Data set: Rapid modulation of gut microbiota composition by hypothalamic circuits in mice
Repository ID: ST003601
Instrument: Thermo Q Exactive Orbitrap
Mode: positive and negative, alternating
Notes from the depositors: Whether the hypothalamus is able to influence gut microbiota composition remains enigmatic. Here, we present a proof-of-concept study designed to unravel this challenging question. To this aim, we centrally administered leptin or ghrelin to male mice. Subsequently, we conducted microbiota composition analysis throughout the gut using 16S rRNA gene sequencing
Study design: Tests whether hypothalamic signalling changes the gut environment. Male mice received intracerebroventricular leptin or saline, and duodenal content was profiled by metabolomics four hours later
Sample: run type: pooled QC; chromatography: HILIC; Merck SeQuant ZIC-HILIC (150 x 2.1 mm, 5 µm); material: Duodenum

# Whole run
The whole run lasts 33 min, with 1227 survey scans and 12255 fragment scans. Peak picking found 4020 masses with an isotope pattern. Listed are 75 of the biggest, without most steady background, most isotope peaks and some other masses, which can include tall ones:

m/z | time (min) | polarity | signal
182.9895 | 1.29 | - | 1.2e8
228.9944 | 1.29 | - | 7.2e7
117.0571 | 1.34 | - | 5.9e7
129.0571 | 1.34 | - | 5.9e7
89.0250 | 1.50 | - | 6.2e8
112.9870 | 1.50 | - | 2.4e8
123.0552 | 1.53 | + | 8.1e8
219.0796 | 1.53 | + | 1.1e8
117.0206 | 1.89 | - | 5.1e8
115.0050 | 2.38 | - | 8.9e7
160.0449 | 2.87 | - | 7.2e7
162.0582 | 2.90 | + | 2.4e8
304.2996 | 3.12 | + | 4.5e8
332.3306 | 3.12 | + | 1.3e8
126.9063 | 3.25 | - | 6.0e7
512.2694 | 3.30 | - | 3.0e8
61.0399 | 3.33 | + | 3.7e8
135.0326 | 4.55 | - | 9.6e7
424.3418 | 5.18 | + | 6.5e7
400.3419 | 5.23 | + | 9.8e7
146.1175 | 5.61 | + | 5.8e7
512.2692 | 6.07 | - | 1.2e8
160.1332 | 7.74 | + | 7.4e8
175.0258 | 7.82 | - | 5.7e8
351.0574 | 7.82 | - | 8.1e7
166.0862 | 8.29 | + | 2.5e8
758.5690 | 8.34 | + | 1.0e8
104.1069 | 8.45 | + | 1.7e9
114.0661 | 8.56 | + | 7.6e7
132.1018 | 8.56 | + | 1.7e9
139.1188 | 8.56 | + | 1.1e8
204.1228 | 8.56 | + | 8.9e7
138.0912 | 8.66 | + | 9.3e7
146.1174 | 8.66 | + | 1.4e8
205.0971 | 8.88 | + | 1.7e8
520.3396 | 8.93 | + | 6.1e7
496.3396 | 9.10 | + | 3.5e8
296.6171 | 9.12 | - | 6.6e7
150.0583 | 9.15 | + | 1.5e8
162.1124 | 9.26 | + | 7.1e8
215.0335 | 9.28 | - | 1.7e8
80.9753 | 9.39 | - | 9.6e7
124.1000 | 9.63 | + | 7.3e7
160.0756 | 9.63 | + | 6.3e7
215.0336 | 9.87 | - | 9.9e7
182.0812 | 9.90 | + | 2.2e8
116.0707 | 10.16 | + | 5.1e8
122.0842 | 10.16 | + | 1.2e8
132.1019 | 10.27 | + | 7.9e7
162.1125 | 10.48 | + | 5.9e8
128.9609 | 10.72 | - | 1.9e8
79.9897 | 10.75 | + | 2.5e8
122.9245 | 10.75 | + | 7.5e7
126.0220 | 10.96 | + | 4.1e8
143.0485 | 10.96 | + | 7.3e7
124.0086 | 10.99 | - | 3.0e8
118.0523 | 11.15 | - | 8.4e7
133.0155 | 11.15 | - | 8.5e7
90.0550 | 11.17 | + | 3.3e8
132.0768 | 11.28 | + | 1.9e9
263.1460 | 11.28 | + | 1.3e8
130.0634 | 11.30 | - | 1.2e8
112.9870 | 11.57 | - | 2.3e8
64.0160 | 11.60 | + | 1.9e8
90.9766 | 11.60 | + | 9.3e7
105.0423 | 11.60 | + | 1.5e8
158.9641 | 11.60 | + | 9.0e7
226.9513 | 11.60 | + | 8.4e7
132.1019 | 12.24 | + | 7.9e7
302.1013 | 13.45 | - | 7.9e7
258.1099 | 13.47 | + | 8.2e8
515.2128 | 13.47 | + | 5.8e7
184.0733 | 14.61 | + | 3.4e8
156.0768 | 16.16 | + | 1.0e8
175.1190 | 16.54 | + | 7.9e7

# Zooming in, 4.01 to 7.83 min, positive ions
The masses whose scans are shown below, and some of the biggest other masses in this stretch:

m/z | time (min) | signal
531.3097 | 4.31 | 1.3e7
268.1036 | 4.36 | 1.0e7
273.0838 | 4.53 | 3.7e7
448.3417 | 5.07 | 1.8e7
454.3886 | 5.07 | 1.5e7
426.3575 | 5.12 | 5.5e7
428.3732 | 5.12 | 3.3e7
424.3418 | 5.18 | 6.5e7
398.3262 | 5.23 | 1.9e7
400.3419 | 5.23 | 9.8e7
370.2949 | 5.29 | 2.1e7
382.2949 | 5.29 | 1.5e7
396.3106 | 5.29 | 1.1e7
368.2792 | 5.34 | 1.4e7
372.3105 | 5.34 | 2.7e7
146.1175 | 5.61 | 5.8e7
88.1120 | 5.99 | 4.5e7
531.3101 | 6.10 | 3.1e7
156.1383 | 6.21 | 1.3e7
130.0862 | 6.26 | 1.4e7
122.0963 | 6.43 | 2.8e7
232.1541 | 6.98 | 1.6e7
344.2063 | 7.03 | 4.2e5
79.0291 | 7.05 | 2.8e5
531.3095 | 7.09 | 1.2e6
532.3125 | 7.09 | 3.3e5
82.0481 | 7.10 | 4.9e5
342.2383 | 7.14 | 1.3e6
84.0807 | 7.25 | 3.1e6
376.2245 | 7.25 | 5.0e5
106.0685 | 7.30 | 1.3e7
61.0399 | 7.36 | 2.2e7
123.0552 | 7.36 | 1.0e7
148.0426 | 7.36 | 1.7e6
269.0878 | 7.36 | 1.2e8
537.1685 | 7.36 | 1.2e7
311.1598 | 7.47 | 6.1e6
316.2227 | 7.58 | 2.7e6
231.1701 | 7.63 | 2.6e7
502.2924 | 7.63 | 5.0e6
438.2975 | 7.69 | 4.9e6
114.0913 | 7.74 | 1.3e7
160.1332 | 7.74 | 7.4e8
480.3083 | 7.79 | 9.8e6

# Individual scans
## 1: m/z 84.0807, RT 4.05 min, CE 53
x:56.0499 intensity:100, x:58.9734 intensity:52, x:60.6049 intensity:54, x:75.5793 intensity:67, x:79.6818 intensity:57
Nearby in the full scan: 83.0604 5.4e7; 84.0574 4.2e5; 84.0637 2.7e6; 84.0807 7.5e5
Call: The ion is C5H10N+. A better scan would help confirm this. The spectrum may be mixed.

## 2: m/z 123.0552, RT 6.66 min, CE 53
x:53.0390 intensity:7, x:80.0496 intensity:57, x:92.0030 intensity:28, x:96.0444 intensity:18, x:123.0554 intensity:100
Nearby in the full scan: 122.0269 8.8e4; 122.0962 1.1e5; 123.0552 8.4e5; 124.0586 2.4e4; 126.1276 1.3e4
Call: [M+H]+ of C6H6N2O, probably Nicotinamide, NC(=O)c1cccnc1. Estimated probability 0.88. Class: Pyridines and derivatives.
Assigned peaks: 123.0554 = precursor | 96.0444 = C5H6NO+ (loss of HCN) | 80.0496 = C5H6N+ (loss of HNCO) | 53.0390 = C4H5+ (loss of C2H2N2O)
Ranked candidates for C6H6N2O [M+H]+: Nicotinamide, NC(=O)c1cccnc1 (0.88) | Isonicotinamide, NC(=O)c1ccncc1 (0.04) | not listed (0.08)

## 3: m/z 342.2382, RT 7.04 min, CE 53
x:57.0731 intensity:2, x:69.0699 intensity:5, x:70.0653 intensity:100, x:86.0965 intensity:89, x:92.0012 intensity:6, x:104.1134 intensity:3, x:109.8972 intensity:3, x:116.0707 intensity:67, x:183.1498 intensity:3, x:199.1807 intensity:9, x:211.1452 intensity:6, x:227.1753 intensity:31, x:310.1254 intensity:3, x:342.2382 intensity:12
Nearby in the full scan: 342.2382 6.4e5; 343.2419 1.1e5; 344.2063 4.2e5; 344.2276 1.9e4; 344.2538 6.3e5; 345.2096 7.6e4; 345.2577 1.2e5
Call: [M+H]+ of C17H31N3O4; a weak lead is Ile-Ile-Pro, CCC(C)C(N)C(=O)NC(C(=O)N1CCCC1C(=O)O)C(C)CC or something close to it. Estimated probability 0.52. Class: Carboxylic acids and derivatives.
Assigned peaks: 342.2382 = precursor | 227.1753 = C12H23N2O2+ | 211.1452 = C11H19N2O2+ | 199.1807 = C11H23N2O+ | 116.0707 = C5H10NO2+ | 86.0965 = C5H12N+ | 70.0653 = C4H8N+ | 69.0699 = C5H9+
Ranked candidates for C17H31N3O4 [M+H]+: Ile-Ile-Pro, CCC(C)C(N)C(=O)NC(C(=O)N1CCCC1C(=O)O)C(C)CC (0.25) | Ile-Leu-Pro, CCC(C)C(N)C(=O)NC(CC(C)C)C(=O)N1CCCC1C(=O)O (0.08) | Leu-Ile-Pro, CCC(C)C(NC(=O)C(N)CC(C)C)C(=O)N1CCCC1C(=O)O (0.05) | Leu-Leu-Pro, CC(C)CC(N)C(=O)NC(CC(C)C)C(=O)N1CCCC1C(=O)O (0.05) | not listed (0.57)

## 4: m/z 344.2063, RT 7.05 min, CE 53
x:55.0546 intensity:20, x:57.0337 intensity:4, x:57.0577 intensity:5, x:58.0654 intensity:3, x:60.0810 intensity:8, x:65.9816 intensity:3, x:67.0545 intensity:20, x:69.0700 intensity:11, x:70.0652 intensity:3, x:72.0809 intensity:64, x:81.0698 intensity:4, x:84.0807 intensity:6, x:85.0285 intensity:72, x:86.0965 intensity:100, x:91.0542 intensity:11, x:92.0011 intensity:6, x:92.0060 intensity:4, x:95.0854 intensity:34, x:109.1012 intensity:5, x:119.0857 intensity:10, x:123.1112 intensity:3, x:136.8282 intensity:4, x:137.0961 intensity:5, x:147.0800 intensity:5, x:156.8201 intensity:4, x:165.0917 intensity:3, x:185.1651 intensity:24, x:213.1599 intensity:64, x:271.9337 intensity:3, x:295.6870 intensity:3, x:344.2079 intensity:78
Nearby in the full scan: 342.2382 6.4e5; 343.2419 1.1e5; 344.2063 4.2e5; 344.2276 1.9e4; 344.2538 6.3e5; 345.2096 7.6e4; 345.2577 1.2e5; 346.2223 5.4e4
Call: Tentatively the lipid CAR 10:2;O2 (C17H29NO6, [M+H]+). Estimated probability 0.61. The spectrum may be mixed.
Assigned peaks: 344.2079 = precursor | 147.0800 = C10H11O+ | 137.0961 = C9H13O+ | 119.0857 = C9H11+ | 109.1012 = C8H13+ | 95.0854 = C7H11+ | 91.0542 = C7H7+ | 86.0965 = C5H12N+ | 85.0285 = C4H5O2+ | 84.0807 = C5H10N+ | 72.0809 = C4H10N+ | 69.0700 = C5H9+ | 67.0545 = C5H7+ | 60.0810 = C3H10N+ | 55.0546 = C4H7+

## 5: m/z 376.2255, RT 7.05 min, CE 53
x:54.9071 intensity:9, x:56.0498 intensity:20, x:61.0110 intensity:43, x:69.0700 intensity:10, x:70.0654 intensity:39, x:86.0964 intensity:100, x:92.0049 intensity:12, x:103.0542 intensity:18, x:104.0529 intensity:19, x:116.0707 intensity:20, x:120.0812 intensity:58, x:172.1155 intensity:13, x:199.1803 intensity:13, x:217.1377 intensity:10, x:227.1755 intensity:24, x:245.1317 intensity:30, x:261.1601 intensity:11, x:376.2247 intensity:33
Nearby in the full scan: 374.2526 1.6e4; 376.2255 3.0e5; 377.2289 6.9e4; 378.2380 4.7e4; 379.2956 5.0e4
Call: C17H34N3O4S+; most likely C17H33N3O4S as [M+H]+. No structure assigned. Estimated probability 0.77.
Assigned peaks: 376.2247 = precursor | 261.1601 = C15H21N2O2+ | 245.1317 = C11H21N2O2S+ | 227.1755 = C12H23N2O2+ | 217.1377 = C10H21N2OS+ | 199.1803 = C11H23N2O+ | 172.1155 = C9H18NS+ | 120.0812 = C8H10N+ | 116.0707 = C5H10NO2+ | 104.0529 = C4H10NS+ | 103.0542 = C8H7+ | 86.0964 = C5H12N+ | 70.0654 = C4H8N+ | 69.0700 = C5H9+ | 61.0110 = C2H5S+ | 56.0498 = C3H6N+

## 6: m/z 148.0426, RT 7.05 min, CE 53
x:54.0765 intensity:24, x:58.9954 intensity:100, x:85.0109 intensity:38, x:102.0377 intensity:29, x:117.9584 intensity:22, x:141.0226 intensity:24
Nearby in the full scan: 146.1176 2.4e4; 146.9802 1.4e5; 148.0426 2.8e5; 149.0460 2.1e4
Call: C5H10NO2S+; most likely C5H9NO2S as [M+H]+. No structure assigned. Estimated probability 0.71. Class: Carboxylic acids and derivatives.
Assigned peaks: 102.0377 = C4H8NS+ (loss of CH2O2) | 85.0109 = C4H5S+ (loss of CH5NO2) | 58.9954 = C2H3S+ (loss of C3H7NO2)

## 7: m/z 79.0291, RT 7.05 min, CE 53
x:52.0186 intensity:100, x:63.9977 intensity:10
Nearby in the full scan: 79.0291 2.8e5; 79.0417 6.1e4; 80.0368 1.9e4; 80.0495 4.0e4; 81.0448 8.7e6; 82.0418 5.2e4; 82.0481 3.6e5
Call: C4H3N2+; most likely C4H2N2 as [M+H]+. No structure assigned. Estimated probability 0.93.
Assigned peaks: 52.0186 = C3H2N+ (loss of HCN)
Ranked candidates for C4H2N2 [M+H]+: fumaronitrile, N#CC=CC#N (0.37) | not listed (0.63)

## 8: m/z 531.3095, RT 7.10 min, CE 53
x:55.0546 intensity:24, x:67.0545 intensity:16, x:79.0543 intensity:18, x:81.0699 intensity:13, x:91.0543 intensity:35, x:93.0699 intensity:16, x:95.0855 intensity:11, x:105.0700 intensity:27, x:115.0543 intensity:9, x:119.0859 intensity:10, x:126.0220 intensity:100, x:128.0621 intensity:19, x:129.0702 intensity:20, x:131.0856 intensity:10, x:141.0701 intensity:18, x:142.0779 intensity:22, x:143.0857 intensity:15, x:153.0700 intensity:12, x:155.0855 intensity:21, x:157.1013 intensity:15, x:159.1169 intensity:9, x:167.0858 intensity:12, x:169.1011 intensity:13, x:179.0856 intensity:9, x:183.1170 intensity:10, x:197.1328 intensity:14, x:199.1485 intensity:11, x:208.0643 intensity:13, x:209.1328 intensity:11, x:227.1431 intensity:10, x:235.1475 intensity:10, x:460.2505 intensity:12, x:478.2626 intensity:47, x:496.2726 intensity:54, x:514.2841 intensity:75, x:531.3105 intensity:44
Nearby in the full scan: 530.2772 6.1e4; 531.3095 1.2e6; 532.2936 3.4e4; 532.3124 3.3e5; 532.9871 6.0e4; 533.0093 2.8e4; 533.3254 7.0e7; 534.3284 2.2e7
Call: C26H47N2O7S+; most likely C26H43NO7S as [M+NH4]+. No structure assigned. A better scan would help confirm this. Estimated probability 0.90.
Assigned peaks: 531.3105 = precursor | 514.2841 = C26H44NO7S+ (loss of NH3) | 496.2726 = C26H42NO6S+ (loss of H2O + NH3) | 478.2626 = C26H40NO5S+ (loss of 2 H2O + NH3) | 460.2505 = C23H40O7S+• | 227.1431 = C16H19O+ | 208.0643 = C7H14NO4S+ | 199.1485 = C15H19+ | 197.1328 = C15H17+ | 183.1170 = C14H15+ | 169.1011 = C13H13+ | 159.1169 = C12H15+ | 157.1013 = C12H13+ | 155.0855 = C12H11+ | 143.0857 = C11H11+ | 142.0779 = C11H10+• | 141.0701 = C11H9+ | 131.0856 = C10H11+ | 129.0702 = C10H9+ | 128.0621 = C10H8+• | 126.0220 = C2H8NO3S+ | 119.0859 = C9H11+ | 115.0543 = C9H7+ | 105.0700 = C8H9+ | 95.0855 = C7H11+ | 93.0699 = C7H9+ | 91.0543 = C7H7+ | 81.0699 = C6H9+ | 79.0543 = C6H7+ | 67.0545 = C5H7+ | 55.0546 = C4H7+
Ranked candidates for C26H43NO7S [M+NH4]+: 7-oxo-taurodeoxycholate, CC(CCC(=O)NCCS(=O)(=O)O)C1CCC2C3C(=O)CC4CC(O)CCC4(C)C3CC(O)C12C (0.15) | CC(CCC(=O)NCCS(=O)(=O)O)C1CCC2C3C(=O)C(O)C4CC(O)CCC4(C)C3CCC12C (in silico) (0.08) | not listed (0.77)

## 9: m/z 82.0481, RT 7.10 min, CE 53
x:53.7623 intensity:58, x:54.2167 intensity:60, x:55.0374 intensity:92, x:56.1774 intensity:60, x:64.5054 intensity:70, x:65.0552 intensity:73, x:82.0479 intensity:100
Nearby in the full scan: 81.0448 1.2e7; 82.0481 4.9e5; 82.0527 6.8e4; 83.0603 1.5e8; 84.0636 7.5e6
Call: The ion is C4H5N2+. The selected precursor is its M+1 isotope peak.

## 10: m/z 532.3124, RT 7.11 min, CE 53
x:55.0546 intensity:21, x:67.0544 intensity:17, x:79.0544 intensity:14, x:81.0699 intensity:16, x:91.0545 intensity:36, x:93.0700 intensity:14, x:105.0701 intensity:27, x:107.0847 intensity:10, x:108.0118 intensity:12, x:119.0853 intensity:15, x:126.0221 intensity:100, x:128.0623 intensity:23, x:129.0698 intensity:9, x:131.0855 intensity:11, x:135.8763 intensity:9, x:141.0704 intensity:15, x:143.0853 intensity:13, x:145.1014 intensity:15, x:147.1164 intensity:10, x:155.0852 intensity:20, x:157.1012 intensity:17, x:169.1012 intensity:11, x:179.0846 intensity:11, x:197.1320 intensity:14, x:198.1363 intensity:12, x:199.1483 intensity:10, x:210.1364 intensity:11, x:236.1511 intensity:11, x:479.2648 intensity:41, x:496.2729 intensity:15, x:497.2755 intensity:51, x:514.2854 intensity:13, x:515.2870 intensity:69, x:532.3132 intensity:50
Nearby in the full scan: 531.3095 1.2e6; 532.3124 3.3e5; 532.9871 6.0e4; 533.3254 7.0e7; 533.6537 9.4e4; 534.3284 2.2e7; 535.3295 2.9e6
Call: Ion formula probably C26H47N2O7S+. The selected precursor is its M+1 isotope peak. Estimated probability 0.74.

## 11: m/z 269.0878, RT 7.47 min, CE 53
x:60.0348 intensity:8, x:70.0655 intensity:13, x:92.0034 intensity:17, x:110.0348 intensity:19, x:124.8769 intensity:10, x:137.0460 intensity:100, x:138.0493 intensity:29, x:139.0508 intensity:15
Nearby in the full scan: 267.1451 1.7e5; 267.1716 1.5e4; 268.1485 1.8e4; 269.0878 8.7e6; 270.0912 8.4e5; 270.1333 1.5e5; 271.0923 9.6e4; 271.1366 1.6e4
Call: C10H13N4O5+; most likely C10H12N4O5 as [M+H]+. No structure assigned. Estimated probability 0.89.
Assigned peaks: 137.0460 = C5H5N4O+ | 110.0348 = C4H4N3O+ | 70.0655 = C4H8N+
Ranked candidates for C10H12N4O5 [M+H]+: Inosine, O=c1nc[nH]c2c1ncn2C1OC(CO)C(O)C1O (0.49) | Allopurinol riboside, OCC1OC(n2ncc3c(O)ncnc32)C(O)C1O (0.17) | not listed (0.34)

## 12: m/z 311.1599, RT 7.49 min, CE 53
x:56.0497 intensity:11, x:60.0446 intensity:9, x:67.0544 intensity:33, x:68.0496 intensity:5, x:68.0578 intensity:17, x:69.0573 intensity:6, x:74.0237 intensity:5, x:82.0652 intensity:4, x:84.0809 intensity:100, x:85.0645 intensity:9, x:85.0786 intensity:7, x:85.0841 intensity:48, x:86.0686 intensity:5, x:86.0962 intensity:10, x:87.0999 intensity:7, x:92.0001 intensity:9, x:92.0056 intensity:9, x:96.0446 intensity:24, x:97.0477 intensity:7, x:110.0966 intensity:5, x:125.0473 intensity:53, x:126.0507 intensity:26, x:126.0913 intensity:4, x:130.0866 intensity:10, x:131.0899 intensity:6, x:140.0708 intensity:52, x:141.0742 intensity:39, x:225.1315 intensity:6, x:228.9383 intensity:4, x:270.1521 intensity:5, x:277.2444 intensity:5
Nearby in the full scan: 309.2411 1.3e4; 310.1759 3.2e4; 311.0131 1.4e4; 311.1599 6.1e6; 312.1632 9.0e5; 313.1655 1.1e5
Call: C15H23N2O5+; most likely C15H22N2O5 as [M+H]+. No structure assigned. Estimated probability 0.85. Class: Carboxylic acids and derivatives. A better scan would help confirm this.
Assigned peaks: 140.0708 = C7H10NO2+ | 130.0866 = C6H12NO2+ | 126.0913 = C7H12NO+ | 125.0473 = C6H7NO2+• | 110.0966 = C7H12N+ | 96.0446 = C5H6NO+ | 86.0962 = C5H12N+ | 85.0645 = C5H9O+ | 84.0809 = C5H10N+ | 82.0652 = C5H8N+ | 74.0237 = C2H4NO2+ | 68.0496 = C4H6N+ | 67.0544 = C5H7+ | 60.0446 = C2H6NO+ | 56.0497 = C3H6N+

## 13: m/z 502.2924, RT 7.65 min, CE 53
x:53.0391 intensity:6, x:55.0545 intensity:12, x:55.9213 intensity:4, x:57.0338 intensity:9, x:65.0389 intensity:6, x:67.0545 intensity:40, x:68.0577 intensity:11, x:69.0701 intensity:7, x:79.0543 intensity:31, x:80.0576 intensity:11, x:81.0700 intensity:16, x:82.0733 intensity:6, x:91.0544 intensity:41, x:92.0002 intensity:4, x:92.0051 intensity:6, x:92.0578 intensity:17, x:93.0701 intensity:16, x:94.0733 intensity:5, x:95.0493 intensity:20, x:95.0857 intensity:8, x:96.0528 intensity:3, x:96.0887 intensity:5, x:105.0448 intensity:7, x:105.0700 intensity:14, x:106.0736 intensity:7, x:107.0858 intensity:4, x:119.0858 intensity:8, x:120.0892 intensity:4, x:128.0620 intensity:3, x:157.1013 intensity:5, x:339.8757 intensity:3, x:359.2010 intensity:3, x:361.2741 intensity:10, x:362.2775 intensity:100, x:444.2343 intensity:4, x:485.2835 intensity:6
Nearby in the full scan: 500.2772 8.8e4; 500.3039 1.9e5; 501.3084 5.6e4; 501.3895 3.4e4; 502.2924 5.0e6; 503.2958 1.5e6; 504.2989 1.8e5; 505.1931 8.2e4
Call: Ion formula probably C25H45NO7P+. Estimated probability 0.74.
Assigned peaks: 361.2741 = C23H37O3+ | 157.1013 = C12H13+ | 119.0858 = C9H11+ | 107.0858 = C8H11+ | 105.0700 = C8H9+ | 95.0857 = C7H11+ | 95.0493 = C6H7O+ | 93.0701 = C7H9+ | 91.0544 = C7H7+ | 81.0700 = C6H9+ | 79.0543 = C6H7+ | 69.0701 = C5H9+ | 67.0545 = C5H7+ | 65.0389 = C5H5+ | 57.0338 = C3H5O+ | 55.0545 = C4H7+ | 53.0391 = C4H5+

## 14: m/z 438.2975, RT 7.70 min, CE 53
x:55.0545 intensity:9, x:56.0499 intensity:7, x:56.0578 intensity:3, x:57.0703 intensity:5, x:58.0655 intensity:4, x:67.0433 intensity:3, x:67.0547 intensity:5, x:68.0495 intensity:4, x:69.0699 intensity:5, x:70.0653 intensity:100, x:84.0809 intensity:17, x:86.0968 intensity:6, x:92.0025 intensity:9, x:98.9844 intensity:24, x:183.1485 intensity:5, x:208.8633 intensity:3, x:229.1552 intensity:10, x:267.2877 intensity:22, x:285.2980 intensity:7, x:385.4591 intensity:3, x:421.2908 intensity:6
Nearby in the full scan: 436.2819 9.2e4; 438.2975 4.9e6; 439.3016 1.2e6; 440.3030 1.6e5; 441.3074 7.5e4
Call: Tentatively the lipid LPE O-16:1 (C21H44NO6P, [M+H]+). A better scan would help confirm this. Estimated probability 0.74.
Assigned peaks: 98.9844 = H4O4P+ | 86.0968 = C5H12N+ | 84.0809 = C5H10N+ | 70.0653 = C4H8N+ | 69.0699 = C5H9+ | 67.0547 = C5H7+ | 58.0655 = C3H8N+ | 57.0703 = C4H9+ | 56.0499 = C3H6N+ | 55.0545 = C4H7+

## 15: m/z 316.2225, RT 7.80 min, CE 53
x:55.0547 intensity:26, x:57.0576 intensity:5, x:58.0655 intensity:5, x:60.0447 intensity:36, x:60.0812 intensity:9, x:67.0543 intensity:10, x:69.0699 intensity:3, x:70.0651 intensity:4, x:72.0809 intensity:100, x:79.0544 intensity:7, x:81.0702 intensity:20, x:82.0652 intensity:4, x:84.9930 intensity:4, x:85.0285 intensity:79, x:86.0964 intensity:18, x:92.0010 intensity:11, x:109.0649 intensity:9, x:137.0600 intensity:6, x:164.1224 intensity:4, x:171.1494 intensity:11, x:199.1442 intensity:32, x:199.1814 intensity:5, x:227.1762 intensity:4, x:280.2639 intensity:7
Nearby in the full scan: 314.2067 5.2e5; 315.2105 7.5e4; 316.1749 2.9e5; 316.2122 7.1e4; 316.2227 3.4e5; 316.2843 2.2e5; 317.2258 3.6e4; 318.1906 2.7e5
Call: [M+H]+ of C15H29N3O4; probably CC(C)C(N)C(=O)NC(C(=O)NC(C(=O)O)C(C)C)C(C)C or a near isomer. A better scan would help confirm this. Estimated probability 0.71. The spectrum may be mixed.
Assigned peaks: 199.1814 = C11H23N2O+ | 199.1442 = C10H19N2O2+ | 171.1494 = C9H19N2O+ | 137.0600 = C8H9O2+ | 109.0649 = C7H9O+ | 92.0010 = C4N2O+• | 86.0964 = C5H12N+ | 85.0285 = C4H5O2+ | 82.0652 = C5H8N+ | 81.0702 = C6H9+ | 79.0544 = C6H7+ | 72.0809 = C4H10N+ | 70.0651 = C4H8N+ | 67.0543 = C5H7+ | 60.0812 = C3H10N+ | 60.0447 = C2H6NO+ | 58.0655 = C3H8N+ | 55.0547 = C4H7+

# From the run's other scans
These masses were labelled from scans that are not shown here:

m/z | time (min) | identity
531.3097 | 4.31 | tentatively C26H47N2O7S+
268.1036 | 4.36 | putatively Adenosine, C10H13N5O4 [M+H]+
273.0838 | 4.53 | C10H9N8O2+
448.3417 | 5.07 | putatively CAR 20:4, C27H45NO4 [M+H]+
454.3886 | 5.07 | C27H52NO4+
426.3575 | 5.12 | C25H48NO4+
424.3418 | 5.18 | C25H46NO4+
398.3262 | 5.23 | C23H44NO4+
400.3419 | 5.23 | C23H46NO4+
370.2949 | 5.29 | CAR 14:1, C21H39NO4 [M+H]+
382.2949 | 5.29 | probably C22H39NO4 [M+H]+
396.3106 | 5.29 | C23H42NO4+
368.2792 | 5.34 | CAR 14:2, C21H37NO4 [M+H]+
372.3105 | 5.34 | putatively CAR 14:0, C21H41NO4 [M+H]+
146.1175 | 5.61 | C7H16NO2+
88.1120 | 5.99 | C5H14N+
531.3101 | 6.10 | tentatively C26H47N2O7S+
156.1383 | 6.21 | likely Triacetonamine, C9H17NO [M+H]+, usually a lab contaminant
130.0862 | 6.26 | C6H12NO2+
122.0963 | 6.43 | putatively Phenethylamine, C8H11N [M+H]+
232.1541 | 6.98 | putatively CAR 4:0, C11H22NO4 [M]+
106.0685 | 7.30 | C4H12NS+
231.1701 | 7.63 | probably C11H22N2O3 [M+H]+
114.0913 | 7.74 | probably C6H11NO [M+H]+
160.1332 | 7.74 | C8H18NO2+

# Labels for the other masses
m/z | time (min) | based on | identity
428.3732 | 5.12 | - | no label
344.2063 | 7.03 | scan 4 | tentatively CAR 10:2;O2, C17H29NO6 [M+H]+ (the spectrum may be mixed)
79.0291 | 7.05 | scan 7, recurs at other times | probably C4H2N2 [M+H]+ (perhaps background, or a peak's tail)
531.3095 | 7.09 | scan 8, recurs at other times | probably C26H43NO7S [M+NH4]+ (perhaps background, or a peak's tail)
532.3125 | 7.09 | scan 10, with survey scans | probably an isotope peak of 531.3095
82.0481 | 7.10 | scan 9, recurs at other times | perhaps an isotope peak of C4H5N2+ (perhaps background, or a peak's tail)
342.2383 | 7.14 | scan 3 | tentatively Ile-Ile-Pro or an isomer, C17H31N3O4 [M+H]+
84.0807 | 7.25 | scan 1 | probably C5H10N+ (the spectrum may be mixed)
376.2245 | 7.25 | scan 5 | probably C17H33N3O4S [M+H]+
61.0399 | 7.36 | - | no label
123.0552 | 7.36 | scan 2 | likely Nicotinamide, C6H6N2O [M+H]+
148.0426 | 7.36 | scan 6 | probably C5H9NO2S [M+H]+
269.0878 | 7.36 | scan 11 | probably C10H12N4O5 [M+H]+
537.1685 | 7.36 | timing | probably [2M+H]+ of the molecule that gives 269.0878 (C10H12N4O5)
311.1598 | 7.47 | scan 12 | probably C15H22N2O5 [M+H]+
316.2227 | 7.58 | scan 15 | likely CC(C)C(N)C(=O)NC(C(=O)NC(C(=O)O)C(C)C)C(C)C or an isomer, C15H29N3O4 [M+H]+ (the spectrum may be mixed)
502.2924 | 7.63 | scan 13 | tentatively C25H45NO7P+
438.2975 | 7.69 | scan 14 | tentatively LPE O-16:1, C21H44NO6P [M+H]+
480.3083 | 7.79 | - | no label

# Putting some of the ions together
- At 7.36 min, 2 masses probably come from one molecule, C10H12N4O5: 269.0878 [M+H]+ and 537.1685 [2M+H]+.